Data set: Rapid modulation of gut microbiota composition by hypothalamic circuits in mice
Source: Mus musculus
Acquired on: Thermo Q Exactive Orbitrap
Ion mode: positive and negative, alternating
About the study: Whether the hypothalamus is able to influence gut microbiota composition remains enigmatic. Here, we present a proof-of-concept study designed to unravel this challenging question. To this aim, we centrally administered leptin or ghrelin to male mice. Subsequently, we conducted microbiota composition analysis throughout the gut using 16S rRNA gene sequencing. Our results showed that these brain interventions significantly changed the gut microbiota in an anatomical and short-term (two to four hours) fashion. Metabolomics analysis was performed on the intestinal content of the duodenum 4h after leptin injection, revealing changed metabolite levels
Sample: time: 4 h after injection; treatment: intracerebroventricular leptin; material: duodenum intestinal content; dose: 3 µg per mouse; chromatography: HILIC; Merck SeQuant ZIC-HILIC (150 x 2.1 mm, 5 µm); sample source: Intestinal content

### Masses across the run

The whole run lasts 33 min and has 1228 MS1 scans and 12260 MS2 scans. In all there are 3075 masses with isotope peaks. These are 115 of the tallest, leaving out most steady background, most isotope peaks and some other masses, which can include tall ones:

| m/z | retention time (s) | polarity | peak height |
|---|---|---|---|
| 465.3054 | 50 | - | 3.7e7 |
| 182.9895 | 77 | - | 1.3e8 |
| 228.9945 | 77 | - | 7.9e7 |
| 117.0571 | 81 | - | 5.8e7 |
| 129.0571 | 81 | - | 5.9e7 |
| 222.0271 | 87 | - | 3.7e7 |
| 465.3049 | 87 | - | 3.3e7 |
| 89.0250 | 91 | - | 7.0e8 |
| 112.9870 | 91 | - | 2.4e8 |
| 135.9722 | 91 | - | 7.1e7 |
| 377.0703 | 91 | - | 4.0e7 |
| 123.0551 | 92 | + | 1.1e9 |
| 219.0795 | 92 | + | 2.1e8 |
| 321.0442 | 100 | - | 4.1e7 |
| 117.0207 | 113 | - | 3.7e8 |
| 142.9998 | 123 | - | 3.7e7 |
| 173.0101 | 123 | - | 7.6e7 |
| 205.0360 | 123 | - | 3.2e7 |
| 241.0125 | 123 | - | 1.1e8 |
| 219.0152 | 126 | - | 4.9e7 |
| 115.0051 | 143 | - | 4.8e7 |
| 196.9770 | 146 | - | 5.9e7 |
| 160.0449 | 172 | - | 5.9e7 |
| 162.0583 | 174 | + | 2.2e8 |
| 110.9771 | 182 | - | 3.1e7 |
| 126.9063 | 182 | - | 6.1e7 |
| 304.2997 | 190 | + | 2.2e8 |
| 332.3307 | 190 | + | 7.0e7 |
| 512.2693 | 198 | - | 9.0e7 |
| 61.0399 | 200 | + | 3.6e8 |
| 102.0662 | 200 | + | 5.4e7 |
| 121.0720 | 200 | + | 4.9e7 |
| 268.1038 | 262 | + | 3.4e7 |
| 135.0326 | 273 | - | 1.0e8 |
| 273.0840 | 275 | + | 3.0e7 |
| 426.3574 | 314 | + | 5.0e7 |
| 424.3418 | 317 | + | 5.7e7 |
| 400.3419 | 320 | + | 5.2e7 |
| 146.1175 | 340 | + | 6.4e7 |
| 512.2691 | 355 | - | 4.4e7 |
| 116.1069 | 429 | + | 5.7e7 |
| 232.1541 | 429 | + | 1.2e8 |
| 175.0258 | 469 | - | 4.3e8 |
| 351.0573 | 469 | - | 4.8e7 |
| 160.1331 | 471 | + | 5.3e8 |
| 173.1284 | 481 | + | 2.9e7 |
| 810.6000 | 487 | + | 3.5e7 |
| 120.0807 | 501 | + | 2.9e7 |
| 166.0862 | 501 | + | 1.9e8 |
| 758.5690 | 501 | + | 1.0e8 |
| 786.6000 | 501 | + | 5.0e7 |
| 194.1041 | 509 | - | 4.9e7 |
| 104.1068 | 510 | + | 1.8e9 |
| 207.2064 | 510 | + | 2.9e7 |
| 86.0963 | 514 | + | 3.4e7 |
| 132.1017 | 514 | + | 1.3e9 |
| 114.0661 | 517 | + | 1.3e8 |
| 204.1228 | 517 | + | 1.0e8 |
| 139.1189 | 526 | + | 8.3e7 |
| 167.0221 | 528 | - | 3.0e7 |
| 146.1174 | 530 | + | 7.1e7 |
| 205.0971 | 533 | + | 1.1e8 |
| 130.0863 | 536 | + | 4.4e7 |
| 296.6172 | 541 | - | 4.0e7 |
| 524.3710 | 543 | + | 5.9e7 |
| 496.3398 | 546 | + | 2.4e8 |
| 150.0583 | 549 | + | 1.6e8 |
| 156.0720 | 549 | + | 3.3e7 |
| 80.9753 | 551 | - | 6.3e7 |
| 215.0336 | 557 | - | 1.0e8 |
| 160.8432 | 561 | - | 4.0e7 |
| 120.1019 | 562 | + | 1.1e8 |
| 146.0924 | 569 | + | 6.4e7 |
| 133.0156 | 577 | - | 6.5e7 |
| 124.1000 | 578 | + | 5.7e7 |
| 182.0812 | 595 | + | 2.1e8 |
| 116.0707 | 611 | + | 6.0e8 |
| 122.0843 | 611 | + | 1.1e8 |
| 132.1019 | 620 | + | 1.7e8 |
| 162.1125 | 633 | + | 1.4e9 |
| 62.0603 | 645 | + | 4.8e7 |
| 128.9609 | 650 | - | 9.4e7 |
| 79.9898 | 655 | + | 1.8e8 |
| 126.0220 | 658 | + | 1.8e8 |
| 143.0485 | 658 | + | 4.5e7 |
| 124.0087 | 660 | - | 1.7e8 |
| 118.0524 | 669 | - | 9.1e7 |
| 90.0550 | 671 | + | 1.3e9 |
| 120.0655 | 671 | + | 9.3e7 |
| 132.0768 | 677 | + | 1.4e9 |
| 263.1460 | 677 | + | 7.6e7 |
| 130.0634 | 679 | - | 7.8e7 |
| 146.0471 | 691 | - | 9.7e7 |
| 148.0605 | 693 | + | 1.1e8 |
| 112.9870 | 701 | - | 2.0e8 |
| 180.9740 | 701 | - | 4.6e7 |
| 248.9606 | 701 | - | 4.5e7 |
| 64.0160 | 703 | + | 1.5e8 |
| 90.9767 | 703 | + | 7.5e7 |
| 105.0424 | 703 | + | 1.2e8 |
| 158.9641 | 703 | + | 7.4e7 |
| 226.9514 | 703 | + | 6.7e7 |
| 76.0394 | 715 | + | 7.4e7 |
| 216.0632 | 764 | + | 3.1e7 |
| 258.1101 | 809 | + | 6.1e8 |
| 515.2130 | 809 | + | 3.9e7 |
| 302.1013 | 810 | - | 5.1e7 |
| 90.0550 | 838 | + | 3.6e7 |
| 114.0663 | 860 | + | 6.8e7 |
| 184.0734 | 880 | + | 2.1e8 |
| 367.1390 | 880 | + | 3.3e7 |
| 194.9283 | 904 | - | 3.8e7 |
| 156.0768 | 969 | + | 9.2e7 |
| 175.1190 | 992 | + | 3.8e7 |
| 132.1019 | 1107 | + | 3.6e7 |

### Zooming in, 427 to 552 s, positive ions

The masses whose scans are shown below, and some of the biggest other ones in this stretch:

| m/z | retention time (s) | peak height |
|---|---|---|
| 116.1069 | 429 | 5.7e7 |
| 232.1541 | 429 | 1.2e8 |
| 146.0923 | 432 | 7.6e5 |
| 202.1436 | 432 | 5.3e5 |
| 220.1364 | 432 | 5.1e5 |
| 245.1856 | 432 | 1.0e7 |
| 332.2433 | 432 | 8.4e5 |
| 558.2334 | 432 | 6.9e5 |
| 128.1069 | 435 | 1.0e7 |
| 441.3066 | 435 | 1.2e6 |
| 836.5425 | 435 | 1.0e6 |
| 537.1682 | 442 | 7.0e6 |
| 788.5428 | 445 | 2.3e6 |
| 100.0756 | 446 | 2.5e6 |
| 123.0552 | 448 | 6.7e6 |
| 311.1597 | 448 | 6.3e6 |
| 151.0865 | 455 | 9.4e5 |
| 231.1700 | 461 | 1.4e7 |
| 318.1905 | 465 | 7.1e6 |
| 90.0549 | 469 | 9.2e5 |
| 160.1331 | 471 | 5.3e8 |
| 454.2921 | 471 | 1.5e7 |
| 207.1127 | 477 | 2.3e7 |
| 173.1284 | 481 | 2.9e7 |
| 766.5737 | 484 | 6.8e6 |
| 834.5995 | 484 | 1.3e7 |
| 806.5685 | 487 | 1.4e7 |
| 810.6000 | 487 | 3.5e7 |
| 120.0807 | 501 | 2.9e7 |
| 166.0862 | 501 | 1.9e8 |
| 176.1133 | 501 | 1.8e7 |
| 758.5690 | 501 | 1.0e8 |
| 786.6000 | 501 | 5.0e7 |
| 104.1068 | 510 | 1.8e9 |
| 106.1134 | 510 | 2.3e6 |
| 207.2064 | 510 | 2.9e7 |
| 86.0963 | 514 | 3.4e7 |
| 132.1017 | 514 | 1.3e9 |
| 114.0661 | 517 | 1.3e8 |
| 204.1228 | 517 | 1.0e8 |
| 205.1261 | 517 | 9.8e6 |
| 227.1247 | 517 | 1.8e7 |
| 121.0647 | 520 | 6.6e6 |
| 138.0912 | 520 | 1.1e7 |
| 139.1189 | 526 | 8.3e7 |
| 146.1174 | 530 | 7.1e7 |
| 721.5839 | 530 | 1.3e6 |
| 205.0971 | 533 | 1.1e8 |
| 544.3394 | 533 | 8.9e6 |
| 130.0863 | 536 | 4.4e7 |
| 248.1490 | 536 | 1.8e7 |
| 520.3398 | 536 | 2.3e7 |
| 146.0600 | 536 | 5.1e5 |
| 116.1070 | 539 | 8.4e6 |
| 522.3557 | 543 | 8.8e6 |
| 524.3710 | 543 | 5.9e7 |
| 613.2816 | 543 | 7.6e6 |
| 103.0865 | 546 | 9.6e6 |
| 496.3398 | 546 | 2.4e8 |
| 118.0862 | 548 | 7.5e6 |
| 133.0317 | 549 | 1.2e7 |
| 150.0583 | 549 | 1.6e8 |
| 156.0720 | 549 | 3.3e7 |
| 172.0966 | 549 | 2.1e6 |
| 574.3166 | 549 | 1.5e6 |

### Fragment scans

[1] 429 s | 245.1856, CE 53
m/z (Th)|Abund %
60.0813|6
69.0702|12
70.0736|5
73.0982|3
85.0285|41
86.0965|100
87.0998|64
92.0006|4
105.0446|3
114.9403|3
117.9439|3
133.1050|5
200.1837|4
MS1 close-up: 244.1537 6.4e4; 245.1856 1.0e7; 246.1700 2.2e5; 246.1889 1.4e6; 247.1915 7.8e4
[M+H]+ of C12H24N2O3; a weak lead is Leucylleucine, CC(C)CC(N)C(=O)NC(CC(C)C)C(=O)O or something close to it. Estimated probability 0.53. Class: Carboxylic acids and derivatives.
Peaks: 60.0813: C3H10N+ (C9H15NO3 lost); 69.0702: C5H9+ (C7H16N2O3 lost); 85.0285: C4H5O2+ (C8H20N2O lost); 86.0965: C5H12N+ (C7H13NO3 lost)

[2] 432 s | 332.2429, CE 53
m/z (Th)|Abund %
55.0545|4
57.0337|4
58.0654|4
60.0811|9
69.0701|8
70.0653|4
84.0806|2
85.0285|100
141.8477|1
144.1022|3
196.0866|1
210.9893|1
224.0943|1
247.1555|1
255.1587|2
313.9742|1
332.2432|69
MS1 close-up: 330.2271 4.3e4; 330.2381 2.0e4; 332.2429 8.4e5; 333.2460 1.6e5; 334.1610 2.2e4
Level 3: CAR 10:0;O | C17H33NO5 | [M+H]+.
Peaks: 57.0337: C3H5O+; 60.0811: C3H10N+; 69.0701: C5H9+; 85.0285: C4H5O2+; 332.2432: precursor

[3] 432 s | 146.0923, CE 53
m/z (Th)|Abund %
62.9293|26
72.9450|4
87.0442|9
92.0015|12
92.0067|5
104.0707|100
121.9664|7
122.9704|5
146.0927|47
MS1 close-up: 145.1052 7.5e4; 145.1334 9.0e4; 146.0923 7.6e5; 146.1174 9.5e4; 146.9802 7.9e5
Likely formula C5H11N3O2 ([M+H]+, ion C5H12N3O2+). Estimated probability 0.94. Class: Carboxylic acids and derivatives.
Possible structures for C5H11N3O2 [M+H]+ (probability): Creatine methyl ester, COC(=O)CN(C)C(=N)N, p=0.13; other, p=0.87
Peaks: 87.0442: C4H7O2+ (CH5N3 lost); 104.0707: C4H10NO2+ (CH2N2 lost); 146.0927: precursor

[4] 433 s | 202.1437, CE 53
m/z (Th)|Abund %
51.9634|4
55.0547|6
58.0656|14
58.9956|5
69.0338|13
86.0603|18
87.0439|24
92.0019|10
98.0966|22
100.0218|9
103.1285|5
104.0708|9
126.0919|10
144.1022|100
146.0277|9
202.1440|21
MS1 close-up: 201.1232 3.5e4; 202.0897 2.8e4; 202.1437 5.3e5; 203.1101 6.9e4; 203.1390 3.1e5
Likely formula C10H19NO3 ([M+H]+, ion C10H20NO3+). Estimated probability 0.98. Class: Carboxylic acids and derivatives.
Peaks: 55.0547: C4H7+ (C6H13NO3 lost); 58.0656: C3H8N+ (C7H12O3 lost); 69.0338: C4H5O+ (C6H15NO2 lost); 86.0603: C4H8NO+ (C6H12O2 lost); 87.0439: C4H7O2+ (C6H13NO lost); 98.0966: C6H12N+ (C4H8O3 lost); 104.0708: C4H10NO2+ (C6H10O lost); 126.0919: C7H12NO+ (C3H8O2 lost); 144.1022: C7H14NO2+ (C3H6O lost); 202.1440: precursor

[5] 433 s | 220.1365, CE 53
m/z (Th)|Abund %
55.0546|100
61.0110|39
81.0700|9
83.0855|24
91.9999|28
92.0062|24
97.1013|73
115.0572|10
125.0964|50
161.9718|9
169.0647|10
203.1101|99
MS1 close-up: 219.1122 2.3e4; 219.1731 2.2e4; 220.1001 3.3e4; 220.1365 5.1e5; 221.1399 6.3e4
The ion is C10H22NO2S+. Estimated probability 0.96.
Peaks: 55.0546: C4H7+ (C6H15NO2S lost); 61.0110: C2H5S+ (C8H17NO2 lost); 81.0700: C6H9+; 83.0855: C6H11+ (C4H11NO2S lost); 97.1013: C7H13+ (C3H9NO2S lost); 115.0572: C6H11S+ (C4H11NO2 lost); 125.0964: C8H13O+; 203.1101: C10H19O2S+ (NH3 lost)

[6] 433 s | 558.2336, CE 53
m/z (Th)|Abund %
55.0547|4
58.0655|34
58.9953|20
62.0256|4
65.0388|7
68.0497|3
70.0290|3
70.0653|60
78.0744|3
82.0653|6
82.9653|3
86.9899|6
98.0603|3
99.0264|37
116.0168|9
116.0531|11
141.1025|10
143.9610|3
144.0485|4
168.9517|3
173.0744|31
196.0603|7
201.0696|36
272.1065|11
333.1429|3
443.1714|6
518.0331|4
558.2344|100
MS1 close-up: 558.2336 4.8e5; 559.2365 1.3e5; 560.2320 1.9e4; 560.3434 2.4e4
By mass alone: 141.1025 C7H13N2O+, 98.0603 C5H8NO+, 82.0653 C5H8N+, 70.0653 C4H8N+, 68.0497 C4H6N+, 65.0388 C5H5+, 58.0655 C3H8N+, 55.0547 C4H7+. Often a marker: 70.0653 (proline immonium); isomers are possible.

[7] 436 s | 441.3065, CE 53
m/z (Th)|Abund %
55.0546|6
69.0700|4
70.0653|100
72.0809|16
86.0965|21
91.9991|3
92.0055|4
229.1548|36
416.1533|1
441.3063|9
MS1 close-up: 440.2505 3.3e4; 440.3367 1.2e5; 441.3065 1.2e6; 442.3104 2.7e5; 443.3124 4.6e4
Likely formula C22H40N4O5 ([M+H]+, ion C22H41N4O5+). Estimated probability 0.99.
Possible structures for C22H40N4O5 [M+H]+ (probability): CCC(C)C(N)C(=O)NC(C(=O)N1CCCC1C(=O)NC(C(=O)O)C(C)CC)C(C)C (in silico), p=0.13; other, p=0.87
Peaks: 55.0546: C4H7+; 70.0653: C4H8N+; 72.0809: C4H10N+; 86.0965: C5H12N+; 229.1548: C11H21N2O3+; 441.3063: precursor

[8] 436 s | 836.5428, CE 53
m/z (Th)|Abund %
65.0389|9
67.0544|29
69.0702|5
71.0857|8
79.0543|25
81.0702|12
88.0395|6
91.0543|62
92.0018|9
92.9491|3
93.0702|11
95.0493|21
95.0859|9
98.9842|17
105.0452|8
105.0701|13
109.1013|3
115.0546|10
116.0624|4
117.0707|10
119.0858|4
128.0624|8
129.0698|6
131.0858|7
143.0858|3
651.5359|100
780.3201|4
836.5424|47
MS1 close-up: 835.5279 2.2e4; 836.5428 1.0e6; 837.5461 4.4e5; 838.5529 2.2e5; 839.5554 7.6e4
Level 3: PS 40:6 | C46H78NO10P | [M+H]+. Sum composition; the individual chains are not resolved.
Peaks: 65.0389: C5H5+; 67.0544: C5H7+; 69.0702: C5H9+; 71.0857: C5H11+; 79.0543: C6H7+; 81.0702: C6H9+; 88.0395: C3H6NO2+; 91.0543: C7H7+; 93.0702: C7H9+; 95.0493: C6H7O+; 95.0859: C7H11+; 98.9842: H4O4P+; 105.0701: C8H9+; 115.0546: C9H7+; 117.0707: C9H9+; 129.0698: C10H9+; 131.0858: C10H11+; 651.5359: C43H71O4+ (C3H8NO6P lost); 836.5424: precursor

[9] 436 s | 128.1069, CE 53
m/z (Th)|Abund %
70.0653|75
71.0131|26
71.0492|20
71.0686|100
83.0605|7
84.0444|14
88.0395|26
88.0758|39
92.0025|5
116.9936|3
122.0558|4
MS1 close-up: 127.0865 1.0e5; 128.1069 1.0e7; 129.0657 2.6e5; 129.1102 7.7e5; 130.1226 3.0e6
The ion is C7H14NO+. Much of the strong signal is not assigned to this ion.

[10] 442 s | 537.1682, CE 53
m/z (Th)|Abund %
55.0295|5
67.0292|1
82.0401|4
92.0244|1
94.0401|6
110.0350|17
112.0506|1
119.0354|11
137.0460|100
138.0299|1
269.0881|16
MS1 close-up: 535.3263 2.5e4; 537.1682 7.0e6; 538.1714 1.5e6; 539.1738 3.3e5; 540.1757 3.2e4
The ion is C20H25N8O10+. Estimated probability 1.00. Class: Purine nucleosides.
Peaks: 55.0295: C2H3N2+; 82.0401: C3H4N3+; 94.0401: C4H4N3+; 110.0350: C4H4N3O+; 119.0354: C5H3N4+; 137.0460: C5H5N4O+; 269.0881: C10H13N4O5+

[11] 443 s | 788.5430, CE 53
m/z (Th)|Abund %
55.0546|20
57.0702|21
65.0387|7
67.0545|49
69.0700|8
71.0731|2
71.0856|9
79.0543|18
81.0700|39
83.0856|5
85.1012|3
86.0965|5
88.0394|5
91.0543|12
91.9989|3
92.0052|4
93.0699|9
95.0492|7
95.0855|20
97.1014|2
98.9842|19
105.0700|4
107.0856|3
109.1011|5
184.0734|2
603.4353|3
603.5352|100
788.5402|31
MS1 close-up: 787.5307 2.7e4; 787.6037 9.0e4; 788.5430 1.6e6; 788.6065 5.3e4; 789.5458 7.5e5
Fragments are those of a phosphatidylserine. Mass fits PS 36:2, C42H78NO10P, as [M+H]+.
Peaks: 55.0546: C4H7+; 57.0702: C4H9+; 65.0387: C5H5+; 67.0545: C5H7+; 69.0700: C5H9+; 71.0856: C5H11+; 79.0543: C6H7+; 81.0700: C6H9+; 83.0856: C6H11+; 88.0394: C3H6NO2+; 91.0543: C7H7+; 93.0699: C7H9+; 95.0492: C6H7O+; 95.0855: C7H11+; 98.9842: H4O4P+; 109.1011: C8H13+; 603.5352: C39H71O4+ (C3H8NO6P lost); 788.5402: precursor

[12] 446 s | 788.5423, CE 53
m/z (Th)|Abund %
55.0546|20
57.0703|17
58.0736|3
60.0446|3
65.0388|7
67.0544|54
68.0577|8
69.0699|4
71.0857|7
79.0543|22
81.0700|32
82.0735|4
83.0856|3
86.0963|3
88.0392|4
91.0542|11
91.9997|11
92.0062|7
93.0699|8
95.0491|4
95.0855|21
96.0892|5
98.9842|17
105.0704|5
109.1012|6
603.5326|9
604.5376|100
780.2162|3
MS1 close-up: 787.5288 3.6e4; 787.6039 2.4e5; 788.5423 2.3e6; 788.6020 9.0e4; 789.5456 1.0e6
The ion is C42H79NO10P+. Estimated probability 0.99.
Peaks: 55.0546: C4H7+; 57.0703: C4H9+; 65.0388: C5H5+; 67.0544: C5H7+; 69.0699: C5H9+; 71.0857: C5H11+; 79.0543: C6H7+; 81.0700: C6H9+; 91.0542: C7H7+; 93.0699: C7H9+; 95.0855: C7H11+; 98.9842: H4O4P+; 105.0704: C8H9+; 109.1012: C8H13+

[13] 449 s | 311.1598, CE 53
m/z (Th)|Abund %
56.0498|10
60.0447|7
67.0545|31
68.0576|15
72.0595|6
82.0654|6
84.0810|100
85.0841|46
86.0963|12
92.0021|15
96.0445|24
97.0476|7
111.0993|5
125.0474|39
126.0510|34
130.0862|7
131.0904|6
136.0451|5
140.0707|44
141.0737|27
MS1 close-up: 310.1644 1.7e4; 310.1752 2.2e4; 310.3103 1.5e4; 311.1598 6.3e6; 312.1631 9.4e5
Likely formula C15H22N2O5 ([M+H]+, ion C15H23N2O5+). Estimated probability 0.85. Class: Carboxylic acids and derivatives. This scan alone may not settle the call.
Peaks: 56.0498: C3H6N+; 60.0447: C2H6NO+; 67.0545: C5H7+; 82.0654: C5H8N+; 84.0810: C5H10N+; 86.0963: C5H12N+; 96.0445: C5H6NO+; 125.0474: C6H7NO2+•; 130.0862: C6H12NO2+ (C9H11NO3 lost); 140.0707: C7H10NO2+ (C8H13NO3 lost)

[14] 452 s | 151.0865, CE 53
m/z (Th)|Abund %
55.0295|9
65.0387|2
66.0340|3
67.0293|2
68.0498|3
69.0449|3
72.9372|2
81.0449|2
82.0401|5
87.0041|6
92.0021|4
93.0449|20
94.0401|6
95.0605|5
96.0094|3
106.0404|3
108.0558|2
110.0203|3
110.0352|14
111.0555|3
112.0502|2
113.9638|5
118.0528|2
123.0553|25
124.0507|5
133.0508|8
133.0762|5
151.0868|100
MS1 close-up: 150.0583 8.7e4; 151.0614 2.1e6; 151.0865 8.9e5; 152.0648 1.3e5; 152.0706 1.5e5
Tentative composition C8H11N2O+. Estimated probability 0.69. The spectrum may be mixed.
Peaks: 55.0295: C2H3N2+ (C6H8O lost); 65.0387: C5H5+ (C3H6N2O lost); 66.0340: C4H4N+ (C4H7NO lost); 67.0293: C3H3N2+ (C5H8O lost); 68.0498: C4H6N+ (C4H5NO lost); 69.0449: C3H5N2+ (C5H6O lost); 81.0449: C4H5N2+ (C4H6O lost); 93.0449: C5H5N2+ (C3H6O lost); 95.0605: C5H7N2+ (C3H4O lost); 111.0555: C5H7N2O+ (C3H4 lost); 123.0553: C6H7N2O+ (C2H4 lost); 133.0762: C8H9N2+ (H2O lost); 151.0868: precursor

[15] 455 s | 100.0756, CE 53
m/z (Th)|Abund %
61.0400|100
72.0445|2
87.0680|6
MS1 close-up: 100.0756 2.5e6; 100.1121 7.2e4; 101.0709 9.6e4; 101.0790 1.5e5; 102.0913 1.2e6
The ion is C5H10NO+. Much of the strong signal is not assigned to this ion.

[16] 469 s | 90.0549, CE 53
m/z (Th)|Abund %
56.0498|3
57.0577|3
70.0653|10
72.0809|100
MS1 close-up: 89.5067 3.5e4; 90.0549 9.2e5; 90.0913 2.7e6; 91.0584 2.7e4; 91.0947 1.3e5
The ion is C3H8NO2+. Much of the strong signal is not assigned to this ion. The spectrum may be mixed.

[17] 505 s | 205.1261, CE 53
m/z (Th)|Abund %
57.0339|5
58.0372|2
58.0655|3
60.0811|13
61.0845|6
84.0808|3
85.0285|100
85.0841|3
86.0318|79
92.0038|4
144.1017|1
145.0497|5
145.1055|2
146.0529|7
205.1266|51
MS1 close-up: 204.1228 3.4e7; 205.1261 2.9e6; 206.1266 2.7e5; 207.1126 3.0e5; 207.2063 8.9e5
The ion is C9H18NO4+. Estimated probability 0.98. Class: Carboxylic acids and derivatives. The selected precursor is its M+1 isotope peak.

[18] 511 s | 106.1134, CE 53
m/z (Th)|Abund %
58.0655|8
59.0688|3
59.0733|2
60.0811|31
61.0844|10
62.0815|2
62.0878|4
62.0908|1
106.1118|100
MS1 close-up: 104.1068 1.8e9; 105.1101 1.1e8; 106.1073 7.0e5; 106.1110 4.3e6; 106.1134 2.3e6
Not annotated.

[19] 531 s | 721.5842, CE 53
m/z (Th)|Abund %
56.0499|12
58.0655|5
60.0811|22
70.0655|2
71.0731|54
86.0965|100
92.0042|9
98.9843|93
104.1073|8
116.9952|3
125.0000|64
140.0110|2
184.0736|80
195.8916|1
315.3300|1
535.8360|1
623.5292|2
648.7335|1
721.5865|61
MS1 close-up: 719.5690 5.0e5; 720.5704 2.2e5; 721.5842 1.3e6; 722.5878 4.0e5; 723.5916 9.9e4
Ranked ion formulas (unconfirmed): C39H82N2O7P+, score 0.55. Under C39H82N2O7P+: fragment formulas: 184.0736 C5H15NO4P+, 125.0000 C2H6O4P+, 104.1073 C5H14NO+, 98.9843 H4O4P+, 86.0965 C5H12N+, 60.0811 C3H10N+, 58.0655 C3H8N+, 56.0499 C3H6N+.

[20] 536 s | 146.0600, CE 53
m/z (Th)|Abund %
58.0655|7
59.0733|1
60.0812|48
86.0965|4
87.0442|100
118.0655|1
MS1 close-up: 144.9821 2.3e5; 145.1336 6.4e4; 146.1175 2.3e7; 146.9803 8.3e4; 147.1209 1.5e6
Tentative composition C9H8NO+. May be an in-source fragment. Much of the strong signal is not assigned to this ion. The spectrum may be mixed.

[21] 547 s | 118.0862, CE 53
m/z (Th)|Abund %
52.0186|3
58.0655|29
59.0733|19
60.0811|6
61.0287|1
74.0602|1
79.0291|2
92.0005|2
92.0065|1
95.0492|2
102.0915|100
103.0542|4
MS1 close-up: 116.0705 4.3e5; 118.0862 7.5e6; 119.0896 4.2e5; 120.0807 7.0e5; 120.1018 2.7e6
The ion is C5H12NO2+.

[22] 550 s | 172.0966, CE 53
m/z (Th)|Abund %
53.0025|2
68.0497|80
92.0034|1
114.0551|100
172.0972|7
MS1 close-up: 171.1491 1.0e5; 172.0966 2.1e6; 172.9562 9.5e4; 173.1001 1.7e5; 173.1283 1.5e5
Likely formula C8H13NO3 ([M+H]+, ion C8H14NO3+). Estimated probability 0.83. Class: Carboxylic acids and derivatives.
Possible structures for C8H13NO3 [M+H]+ (probability): CC(=O)CC1CCC(C(=O)O)N1 (in silico), p=0.22; other, p=0.78
Peaks: 68.0497: C4H6N+ (C4H8O3 lost); 114.0551: C5H8NO2+ (C3H6O lost); 172.0972: precursor

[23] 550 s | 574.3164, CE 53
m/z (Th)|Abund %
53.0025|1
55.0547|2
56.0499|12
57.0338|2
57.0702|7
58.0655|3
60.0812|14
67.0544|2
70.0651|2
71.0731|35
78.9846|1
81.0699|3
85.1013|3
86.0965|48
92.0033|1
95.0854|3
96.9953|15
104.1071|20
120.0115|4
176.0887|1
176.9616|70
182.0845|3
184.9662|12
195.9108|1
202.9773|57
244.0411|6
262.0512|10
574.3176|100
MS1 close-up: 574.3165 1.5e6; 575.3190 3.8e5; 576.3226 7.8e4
By mass alone: 104.1071 C5H14NO+, 86.0965 C5H12N+, 60.0812 C3H10N+, 57.0702 C4H9+, 56.0499 C3H6N+. Often a marker: 104.1071 (choline), 86.0965 (leucine or isoleucine immonium); isomers are possible.

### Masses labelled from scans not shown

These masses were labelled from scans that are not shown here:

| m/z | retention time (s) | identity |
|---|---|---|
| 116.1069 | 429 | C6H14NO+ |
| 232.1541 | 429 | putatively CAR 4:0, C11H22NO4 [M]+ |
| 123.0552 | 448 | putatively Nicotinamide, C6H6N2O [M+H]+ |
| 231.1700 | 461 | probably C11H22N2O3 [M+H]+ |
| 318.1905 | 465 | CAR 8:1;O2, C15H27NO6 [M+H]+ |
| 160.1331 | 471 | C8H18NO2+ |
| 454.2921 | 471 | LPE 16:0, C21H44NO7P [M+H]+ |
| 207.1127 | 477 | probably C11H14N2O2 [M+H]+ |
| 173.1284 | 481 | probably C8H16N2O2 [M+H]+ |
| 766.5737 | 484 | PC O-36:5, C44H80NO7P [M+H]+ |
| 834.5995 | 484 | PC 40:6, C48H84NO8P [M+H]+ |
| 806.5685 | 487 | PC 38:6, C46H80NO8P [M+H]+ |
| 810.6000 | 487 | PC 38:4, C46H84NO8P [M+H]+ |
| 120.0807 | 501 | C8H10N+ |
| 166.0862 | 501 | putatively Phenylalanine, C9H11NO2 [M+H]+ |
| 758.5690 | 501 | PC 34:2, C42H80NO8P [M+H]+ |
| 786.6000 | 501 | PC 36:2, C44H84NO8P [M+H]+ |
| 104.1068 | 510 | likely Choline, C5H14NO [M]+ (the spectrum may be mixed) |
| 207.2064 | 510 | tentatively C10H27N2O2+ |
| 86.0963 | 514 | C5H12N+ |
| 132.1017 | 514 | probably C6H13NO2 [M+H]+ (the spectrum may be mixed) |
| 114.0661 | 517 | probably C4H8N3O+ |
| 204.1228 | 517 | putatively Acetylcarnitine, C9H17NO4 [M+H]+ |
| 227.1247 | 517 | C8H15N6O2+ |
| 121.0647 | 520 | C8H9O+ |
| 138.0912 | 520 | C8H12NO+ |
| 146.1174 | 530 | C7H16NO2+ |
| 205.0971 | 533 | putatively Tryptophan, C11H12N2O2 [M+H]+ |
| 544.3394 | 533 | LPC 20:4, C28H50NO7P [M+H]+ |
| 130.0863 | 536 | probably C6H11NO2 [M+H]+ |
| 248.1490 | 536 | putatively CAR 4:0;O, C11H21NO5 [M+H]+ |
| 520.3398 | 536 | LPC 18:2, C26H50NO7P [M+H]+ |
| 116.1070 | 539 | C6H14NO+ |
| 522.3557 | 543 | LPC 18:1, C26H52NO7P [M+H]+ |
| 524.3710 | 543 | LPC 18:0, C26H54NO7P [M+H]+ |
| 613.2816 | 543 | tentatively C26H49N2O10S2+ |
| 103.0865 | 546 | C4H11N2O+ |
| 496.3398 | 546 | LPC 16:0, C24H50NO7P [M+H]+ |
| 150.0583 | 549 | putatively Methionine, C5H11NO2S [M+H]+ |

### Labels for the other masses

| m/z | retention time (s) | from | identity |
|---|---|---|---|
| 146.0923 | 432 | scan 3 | probably C5H11N3O2 [M+H]+ |
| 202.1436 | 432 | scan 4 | probably C10H19NO3 [M+H]+ |
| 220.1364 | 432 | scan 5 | C10H22NO2S+ |
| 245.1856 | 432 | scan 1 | tentatively Leucylleucine or an isomer, C12H24N2O3 [M+H]+ |
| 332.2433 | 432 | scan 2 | CAR 10:0;O, C17H33NO5 [M+H]+ |
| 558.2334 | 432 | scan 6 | not assigned |
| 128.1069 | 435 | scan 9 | probably C7H14NO+ (the spectrum may be mixed) |
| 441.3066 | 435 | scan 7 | probably C22H40N4O5 [M+H]+ |
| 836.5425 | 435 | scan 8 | PS 40:6, C46H78NO10P [M+H]+ |
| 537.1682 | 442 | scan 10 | C20H25N8O10+ |
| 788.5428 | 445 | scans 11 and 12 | PS 36:2, C42H78NO10P [M+H]+ |
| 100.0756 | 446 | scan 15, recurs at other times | probably C5H10NO+ (the spectrum may be mixed) (perhaps background, or a peak's tail) |
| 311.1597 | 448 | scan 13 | probably C15H22N2O5 [M+H]+ |
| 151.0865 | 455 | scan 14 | tentatively C8H11N2O+ (the spectrum may be mixed) |
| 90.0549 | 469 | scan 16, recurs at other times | probably C3H8NO2+ (the spectrum may be mixed) (perhaps background, or a peak's tail) |
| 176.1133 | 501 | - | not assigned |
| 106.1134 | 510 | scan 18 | not assigned |
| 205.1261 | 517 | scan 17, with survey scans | probably an isotope peak of 204.1228 |
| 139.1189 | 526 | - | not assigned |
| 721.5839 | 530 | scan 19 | not assigned |
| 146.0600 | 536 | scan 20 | tentatively C9H8NO+ (the spectrum may be mixed) |
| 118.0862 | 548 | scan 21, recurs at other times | probably C5H12NO2+ (perhaps background, or a peak's tail) |
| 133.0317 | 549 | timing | probably [M+H-NH3]+ of the molecule that gives 150.0583 (putatively Methionine) |
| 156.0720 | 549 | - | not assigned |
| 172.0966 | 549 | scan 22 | probably C8H13NO3 [M+H]+ |
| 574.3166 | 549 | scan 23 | not assigned |

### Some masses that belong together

- At 549 s, 2 masses probably come from one molecule, putatively Methionine (C5H11NO2S): 150.0583 [M+H]+ and 133.0317 [M+H-NH3]+.